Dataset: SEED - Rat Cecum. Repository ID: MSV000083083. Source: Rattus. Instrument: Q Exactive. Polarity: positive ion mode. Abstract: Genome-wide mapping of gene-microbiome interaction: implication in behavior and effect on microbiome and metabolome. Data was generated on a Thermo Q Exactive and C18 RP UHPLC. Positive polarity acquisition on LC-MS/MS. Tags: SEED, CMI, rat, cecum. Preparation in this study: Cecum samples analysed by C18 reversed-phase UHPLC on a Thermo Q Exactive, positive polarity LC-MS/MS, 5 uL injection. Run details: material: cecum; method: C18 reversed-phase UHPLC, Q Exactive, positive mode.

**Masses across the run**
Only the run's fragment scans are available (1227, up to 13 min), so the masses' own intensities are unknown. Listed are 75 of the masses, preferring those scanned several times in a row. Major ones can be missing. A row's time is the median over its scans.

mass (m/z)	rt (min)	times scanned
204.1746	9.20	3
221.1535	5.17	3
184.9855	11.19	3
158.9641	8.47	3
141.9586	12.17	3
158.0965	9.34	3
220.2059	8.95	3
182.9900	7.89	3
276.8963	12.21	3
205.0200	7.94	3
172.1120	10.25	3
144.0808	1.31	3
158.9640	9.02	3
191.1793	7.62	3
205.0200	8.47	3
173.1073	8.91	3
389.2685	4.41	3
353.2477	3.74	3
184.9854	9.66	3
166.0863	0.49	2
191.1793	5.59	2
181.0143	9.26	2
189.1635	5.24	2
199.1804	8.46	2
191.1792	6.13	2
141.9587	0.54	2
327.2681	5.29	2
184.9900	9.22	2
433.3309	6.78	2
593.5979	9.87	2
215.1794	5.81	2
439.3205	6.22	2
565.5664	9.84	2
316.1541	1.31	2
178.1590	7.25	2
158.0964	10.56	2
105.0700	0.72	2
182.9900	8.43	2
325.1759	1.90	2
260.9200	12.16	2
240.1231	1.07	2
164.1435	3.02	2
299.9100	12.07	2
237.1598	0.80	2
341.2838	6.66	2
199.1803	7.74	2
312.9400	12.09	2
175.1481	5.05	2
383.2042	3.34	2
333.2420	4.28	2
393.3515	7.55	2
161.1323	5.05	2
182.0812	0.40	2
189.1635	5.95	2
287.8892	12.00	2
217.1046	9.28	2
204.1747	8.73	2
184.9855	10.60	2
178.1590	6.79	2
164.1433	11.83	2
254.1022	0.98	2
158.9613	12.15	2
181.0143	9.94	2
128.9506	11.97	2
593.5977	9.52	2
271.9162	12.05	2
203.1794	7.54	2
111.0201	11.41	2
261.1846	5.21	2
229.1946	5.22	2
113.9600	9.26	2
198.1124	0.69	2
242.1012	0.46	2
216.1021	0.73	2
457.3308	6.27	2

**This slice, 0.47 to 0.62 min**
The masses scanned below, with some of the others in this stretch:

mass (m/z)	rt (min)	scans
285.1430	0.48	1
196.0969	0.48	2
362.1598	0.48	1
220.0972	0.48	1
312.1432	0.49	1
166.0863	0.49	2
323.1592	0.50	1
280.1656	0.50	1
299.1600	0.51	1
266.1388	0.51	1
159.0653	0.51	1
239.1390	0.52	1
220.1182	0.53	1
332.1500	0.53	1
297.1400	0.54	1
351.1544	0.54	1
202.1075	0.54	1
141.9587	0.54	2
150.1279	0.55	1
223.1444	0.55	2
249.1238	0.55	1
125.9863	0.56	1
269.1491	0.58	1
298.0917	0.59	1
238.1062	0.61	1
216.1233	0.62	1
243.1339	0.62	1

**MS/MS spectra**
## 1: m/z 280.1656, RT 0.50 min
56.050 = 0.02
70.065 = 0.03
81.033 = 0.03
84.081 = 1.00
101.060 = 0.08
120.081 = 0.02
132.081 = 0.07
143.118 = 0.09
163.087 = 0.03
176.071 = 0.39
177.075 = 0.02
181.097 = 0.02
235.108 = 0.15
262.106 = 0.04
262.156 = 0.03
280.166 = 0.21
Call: Ion formula C14H22N3O3+; adduct and structure open. Confidence 0.98.
Peaks: 280.166 C14H22N3O3+ precursor; 235.108 C12H15N2O3+ loss of C2H7N; 176.071 C10H10NO2+; 143.118 C7H15N2O+; 132.081 C9H10N+; 101.060 C5H9O2+; 84.081 C5H10N+

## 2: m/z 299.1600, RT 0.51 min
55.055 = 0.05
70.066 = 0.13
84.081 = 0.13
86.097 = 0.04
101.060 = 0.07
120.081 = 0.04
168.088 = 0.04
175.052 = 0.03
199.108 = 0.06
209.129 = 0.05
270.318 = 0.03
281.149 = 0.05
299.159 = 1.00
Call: Best ion formula, uncertain: C14H23N2O5+. Confidence 0.73.
Peaks: 299.159 C14H23N2O5+ precursor; 281.149 C14H21N2O4+ loss of H2O; 209.129 C11H17N2O2+ loss of C3H6O3; 199.108 C9H15N2O3+; 168.088 C8H12N2O2+•; 120.081 C8H10N+; 101.060 C5H9O2+; 86.097 C5H12N+; 84.081 C5H10N+; 70.066 C4H8N+; 55.055 C4H7+

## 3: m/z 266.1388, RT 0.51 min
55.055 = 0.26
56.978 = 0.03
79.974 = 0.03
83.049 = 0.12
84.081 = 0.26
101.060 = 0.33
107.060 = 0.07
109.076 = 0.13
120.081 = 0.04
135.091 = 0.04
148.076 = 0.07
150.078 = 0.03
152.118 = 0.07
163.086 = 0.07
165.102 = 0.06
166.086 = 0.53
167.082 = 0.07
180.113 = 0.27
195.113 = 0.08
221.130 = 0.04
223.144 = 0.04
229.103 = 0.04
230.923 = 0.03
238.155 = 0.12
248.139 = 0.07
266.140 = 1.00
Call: Best ion formula, uncertain: C14H20NO4+. A better scan would help confirm this. Confidence 0.81.
Peaks: 266.140 C14H20NO4+ precursor; 166.086 C9H12NO2+; 148.076 C9H10NO+; 120.081 C8H10N+; 101.060 C5H9O2+; 84.081 C5H10N+; 83.049 C5H7O+; 55.055 C4H7+

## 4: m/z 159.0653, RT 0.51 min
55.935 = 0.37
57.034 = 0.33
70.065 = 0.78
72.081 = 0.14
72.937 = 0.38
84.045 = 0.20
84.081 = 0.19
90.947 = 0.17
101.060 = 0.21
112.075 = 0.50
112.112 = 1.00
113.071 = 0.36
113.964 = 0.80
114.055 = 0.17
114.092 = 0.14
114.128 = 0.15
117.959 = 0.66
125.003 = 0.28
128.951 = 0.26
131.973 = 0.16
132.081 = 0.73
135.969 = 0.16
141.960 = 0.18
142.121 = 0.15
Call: Low-mass fragments fit 114.055 C5H8NO2+, 113.071 C5H9N2O+, 101.060 C5H9O2+, 84.045 C4H6NO+, 57.034 C3H5O+. Formula: undetermined. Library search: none.

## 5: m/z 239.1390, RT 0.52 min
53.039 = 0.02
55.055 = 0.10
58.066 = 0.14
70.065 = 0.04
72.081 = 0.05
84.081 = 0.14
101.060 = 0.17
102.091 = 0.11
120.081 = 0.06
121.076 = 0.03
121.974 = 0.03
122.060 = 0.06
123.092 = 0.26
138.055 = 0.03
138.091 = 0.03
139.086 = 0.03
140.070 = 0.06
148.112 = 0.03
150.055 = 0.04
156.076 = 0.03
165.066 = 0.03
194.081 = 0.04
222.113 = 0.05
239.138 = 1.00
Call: Ion formula C12H19N2O3+; adduct and structure open. Confidence 0.98.
Peaks: 239.138 C12H19N2O3+ precursor; 222.113 C12H16NO3+ loss of NH3; 194.081 C10H12NO3+ loss of C2H7N; 165.066 C8H9N2O2+ loss of C4H10O; 150.055 C8H8NO2+ loss of C4H11NO; 148.112 C10H14N+ loss of C2H5NO3; 140.070 C7H10NO2+ loss of C5H9NO; 139.086 C7H11N2O+; 138.091 C8H12NO+; 138.055 C7H8NO2+; 123.092 C7H11N2+; 122.060 C7H8NO+; 121.076 C7H9N2+; 120.081 C8H10N+; 102.091 C5H12NO+; 101.060 C5H9O2+; 84.081 C5H10N+; 72.081 C4H10N+; 70.065 C4H8N+; 58.066 C3H8N+; 55.055 C4H7+; 53.039 C4H5+

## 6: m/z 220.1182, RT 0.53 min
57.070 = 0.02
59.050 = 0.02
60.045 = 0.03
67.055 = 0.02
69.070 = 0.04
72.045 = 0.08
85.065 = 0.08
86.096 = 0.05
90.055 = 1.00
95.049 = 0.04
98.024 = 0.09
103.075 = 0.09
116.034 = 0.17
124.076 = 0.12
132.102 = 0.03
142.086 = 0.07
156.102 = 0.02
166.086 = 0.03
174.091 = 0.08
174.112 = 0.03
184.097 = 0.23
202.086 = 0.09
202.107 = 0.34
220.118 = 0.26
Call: [M+H]+ of pantothenic acid (C9H17NO5); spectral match. OC(=O)CCNC(=O)C(O)C(C)(C)CO. Class: Organic oxygen compounds / Organooxygen compounds.
Peaks: 220.118 C9H18NO5+ precursor; 202.107 C9H16NO4+ loss of H2O; 184.097 C9H14NO3+ loss of 2 H2O; 174.112 C8H16NO3+ loss of CH2O2; 166.086 C9H12NO2+ loss of 3 H2O; 156.102 C8H14NO2+ loss of CH2O2 + H2O; 142.086 C7H12NO2+ loss of C2H6O3; 124.076 C7H10NO+; 116.034 C4H6NO3+; 103.075 C5H11O2+; 98.024 C4H4NO2+; 95.049 C6H7O+; 90.055 C3H8NO2+; 86.096 C5H12N+; 85.065 C5H9O+; 72.045 C3H6NO+; 69.070 C5H9+; 67.055 C5H7+; 59.050 C3H7O+; 57.070 C4H9+

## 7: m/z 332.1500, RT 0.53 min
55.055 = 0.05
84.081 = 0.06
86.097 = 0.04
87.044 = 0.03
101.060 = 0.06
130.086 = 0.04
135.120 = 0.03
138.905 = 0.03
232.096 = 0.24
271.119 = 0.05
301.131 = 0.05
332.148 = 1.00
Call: Best ion formula, uncertain: C18H22NO5+. A better scan would help confirm this. Confidence 0.71.
Peaks: 332.148 C18H22NO5+ precursor; 301.131 C17H19NO4+•; 232.096 C13H14NO3+; 130.086 C6H12NO2+; 101.060 C5H9O2+; 87.044 C4H7O2+; 86.097 C5H12N+; 84.081 C5H10N+; 55.055 C4H7+
Possible structures for C18H21NO5 [M+H]+ (probability): Undulatine, COc1c2c(cc3c1OCO3)C13CCN(C2)C1CC(OC)C1OC13 (21%); other (79%)

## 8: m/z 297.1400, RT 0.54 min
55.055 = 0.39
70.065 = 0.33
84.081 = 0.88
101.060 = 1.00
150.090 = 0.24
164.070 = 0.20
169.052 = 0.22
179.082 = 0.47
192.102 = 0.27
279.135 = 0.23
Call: Low-mass fragments fit 84.081 C5H10N+, 70.065 C4H8N+. Formula: undetermined. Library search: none.

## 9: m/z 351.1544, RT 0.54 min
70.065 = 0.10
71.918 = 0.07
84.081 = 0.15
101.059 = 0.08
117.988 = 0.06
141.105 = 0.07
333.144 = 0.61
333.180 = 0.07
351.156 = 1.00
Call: C17H23N2O6+ fits the precursor's mass; [M+H]+ of C17H22N2O6. Structure not assigned.
Peaks: 351.156 C17H23N2O6+ precursor; 333.144 C17H21N2O5+ loss of H2O; 101.059 C5H9O2+; 84.081 C5H10N+; 70.065 C4H8N+

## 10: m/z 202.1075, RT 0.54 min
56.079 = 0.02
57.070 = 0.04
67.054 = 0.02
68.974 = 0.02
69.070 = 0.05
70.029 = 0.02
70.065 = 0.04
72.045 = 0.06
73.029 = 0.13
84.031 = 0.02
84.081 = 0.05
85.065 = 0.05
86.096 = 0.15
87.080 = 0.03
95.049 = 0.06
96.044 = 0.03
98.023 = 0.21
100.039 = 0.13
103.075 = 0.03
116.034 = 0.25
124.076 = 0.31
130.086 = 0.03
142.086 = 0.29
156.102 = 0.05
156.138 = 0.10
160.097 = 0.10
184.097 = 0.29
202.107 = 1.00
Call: Appears at about the same time as scan 6, and the two masses fit one molecule, C9H17NO5, as [M+H]+ there and [M+H-H2O]+ here. So this ion is probably C9H16NO4+.
Peaks: 202.107 C9H16NO4+ precursor; 184.097 C9H14NO3+ loss of H2O; 160.097 C7H14NO3+ loss of C2H2O; 156.102 C8H14NO2+ loss of CH2O2; 142.086 C7H12NO2+ loss of C2H4O2; 130.086 C6H12NO2+ loss of C3H4O2; 124.076 C7H10NO+ loss of C2H6O3; 116.034 C4H6NO3+ loss of C5H10O; 103.075 C5H11O2+ loss of C4H5NO2; 100.039 C4H6NO2+; 98.023 C4H4NO2+; 96.044 C5H6NO+; 95.049 C6H7O+; 87.080 C5H11O+; 86.096 C5H12N+; 85.065 C5H9O+; 84.081 C5H10N+; 73.029 C3H5O2+; 72.045 C3H6NO+; 70.065 C4H8N+; 70.029 C3H4NO+; 69.070 C5H9+; 67.054 C5H7+; 57.070 C4H9+

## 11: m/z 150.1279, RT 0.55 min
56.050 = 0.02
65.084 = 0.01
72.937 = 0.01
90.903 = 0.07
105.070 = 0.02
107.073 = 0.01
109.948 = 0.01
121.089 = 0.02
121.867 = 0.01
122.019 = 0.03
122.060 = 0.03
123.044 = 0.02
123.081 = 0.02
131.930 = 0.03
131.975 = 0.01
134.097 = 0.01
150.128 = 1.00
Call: Best ion formula, uncertain: C10H16N+. A better scan would help confirm this.

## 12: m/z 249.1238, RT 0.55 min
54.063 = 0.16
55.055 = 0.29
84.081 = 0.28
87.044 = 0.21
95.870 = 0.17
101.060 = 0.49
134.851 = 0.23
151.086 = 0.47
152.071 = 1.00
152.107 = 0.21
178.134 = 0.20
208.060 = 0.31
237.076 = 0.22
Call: Low-mass fragments fit 152.107 C9H14NO+, 152.071 C8H10NO2+, 151.086 C8H11N2O+, 101.060 C5H9O2+, 87.044 C4H7O2+, 84.081 C5H10N+, 55.055 C4H7+. Candidate ion formulas, none certain: C13H17N2O3+ 0.37. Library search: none.

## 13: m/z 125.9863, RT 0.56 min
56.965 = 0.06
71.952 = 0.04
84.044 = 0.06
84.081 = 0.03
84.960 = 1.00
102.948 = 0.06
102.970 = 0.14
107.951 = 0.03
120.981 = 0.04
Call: Probably not a sample metabolite as such: calcium adduct ion, CaC3H4NO2+. Confidence 0.65.

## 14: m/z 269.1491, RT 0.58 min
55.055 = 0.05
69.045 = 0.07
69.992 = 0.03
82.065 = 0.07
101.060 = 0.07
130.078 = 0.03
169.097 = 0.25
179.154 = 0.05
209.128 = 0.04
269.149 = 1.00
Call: Best ion formula, uncertain: C13H21N2O4+. Another ion of the same compound would help confirm this. Confidence 0.73.
Peaks: 269.149 C13H21N2O4+ precursor; 209.128 C11H17N2O2+ loss of C2H4O2; 179.154 C11H19N2+ loss of C2H2O4; 169.097 C8H13N2O2+; 130.078 C10H10+•; 101.060 C5H9O2+; 82.065 C5H8N+; 69.992 C2NO2+; 69.045 C3H5N2+; 55.055 C4H7+

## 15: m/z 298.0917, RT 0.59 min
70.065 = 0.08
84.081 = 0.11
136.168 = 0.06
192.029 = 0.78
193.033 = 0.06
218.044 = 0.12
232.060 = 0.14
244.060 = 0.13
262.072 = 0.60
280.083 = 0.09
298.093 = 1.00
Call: Ion C13H16NO7+, likely [M+H]+ of C13H15NO7; structure open. Confidence 0.87.
Peaks: 298.093 C13H16NO7+ precursor; 262.072 C13H12NO5+ loss of 2 H2O; 244.060 C13H10NO4+ loss of 3 H2O; 232.060 C12H10NO4+; 218.044 C11H8NO4+; 192.029 C9H6NO4+; 84.081 C5H10N+; 70.065 C4H8N+

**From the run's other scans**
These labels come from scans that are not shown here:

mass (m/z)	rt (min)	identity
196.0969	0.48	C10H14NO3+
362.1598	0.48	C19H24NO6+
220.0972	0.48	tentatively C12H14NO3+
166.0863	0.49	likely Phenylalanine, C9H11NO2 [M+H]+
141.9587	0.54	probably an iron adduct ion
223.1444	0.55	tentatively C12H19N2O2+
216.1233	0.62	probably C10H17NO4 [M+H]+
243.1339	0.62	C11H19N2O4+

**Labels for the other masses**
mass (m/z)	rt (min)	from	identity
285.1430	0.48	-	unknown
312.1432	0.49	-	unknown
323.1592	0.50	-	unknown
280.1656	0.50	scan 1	C14H22N3O3+
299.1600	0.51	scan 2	tentatively C14H23N2O5+
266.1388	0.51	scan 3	tentatively C14H20NO4+
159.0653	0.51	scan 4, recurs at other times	unknown (perhaps background, or a peak's tail)
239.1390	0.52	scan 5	C12H19N2O3+
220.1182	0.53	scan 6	putatively pantothenic acid, C9H17NO5 [M+H]+
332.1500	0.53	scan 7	tentatively C18H22NO5+
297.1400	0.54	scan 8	unknown
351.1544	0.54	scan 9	probably C17H22N2O6 [M+H]+
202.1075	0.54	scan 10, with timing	probably [M+H-H2O]+ of the molecule that gives 220.1182 (putatively pantothenic acid)
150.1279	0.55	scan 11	tentatively C10H16N+
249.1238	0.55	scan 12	unknown
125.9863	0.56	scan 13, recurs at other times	probably a calcium adduct ion (perhaps background, or a peak's tail)
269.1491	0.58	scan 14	tentatively C13H21N2O4+
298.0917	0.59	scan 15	probably C13H15NO7 [M+H]+
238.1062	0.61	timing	probably [M+Na]+ of the molecule that gives 216.1233 (C10H17NO4)

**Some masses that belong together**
- At 0.53 min, 2 masses probably come from one molecule, putatively pantothenic acid (C9H17NO5): 220.1182 [M+H]+ and 202.1075 [M+H-H2O]+.
- At 0.62 min, 2 masses probably come from one molecule, C10H17NO4: 216.1233 [M+H]+ and 238.1062 [M+Na]+.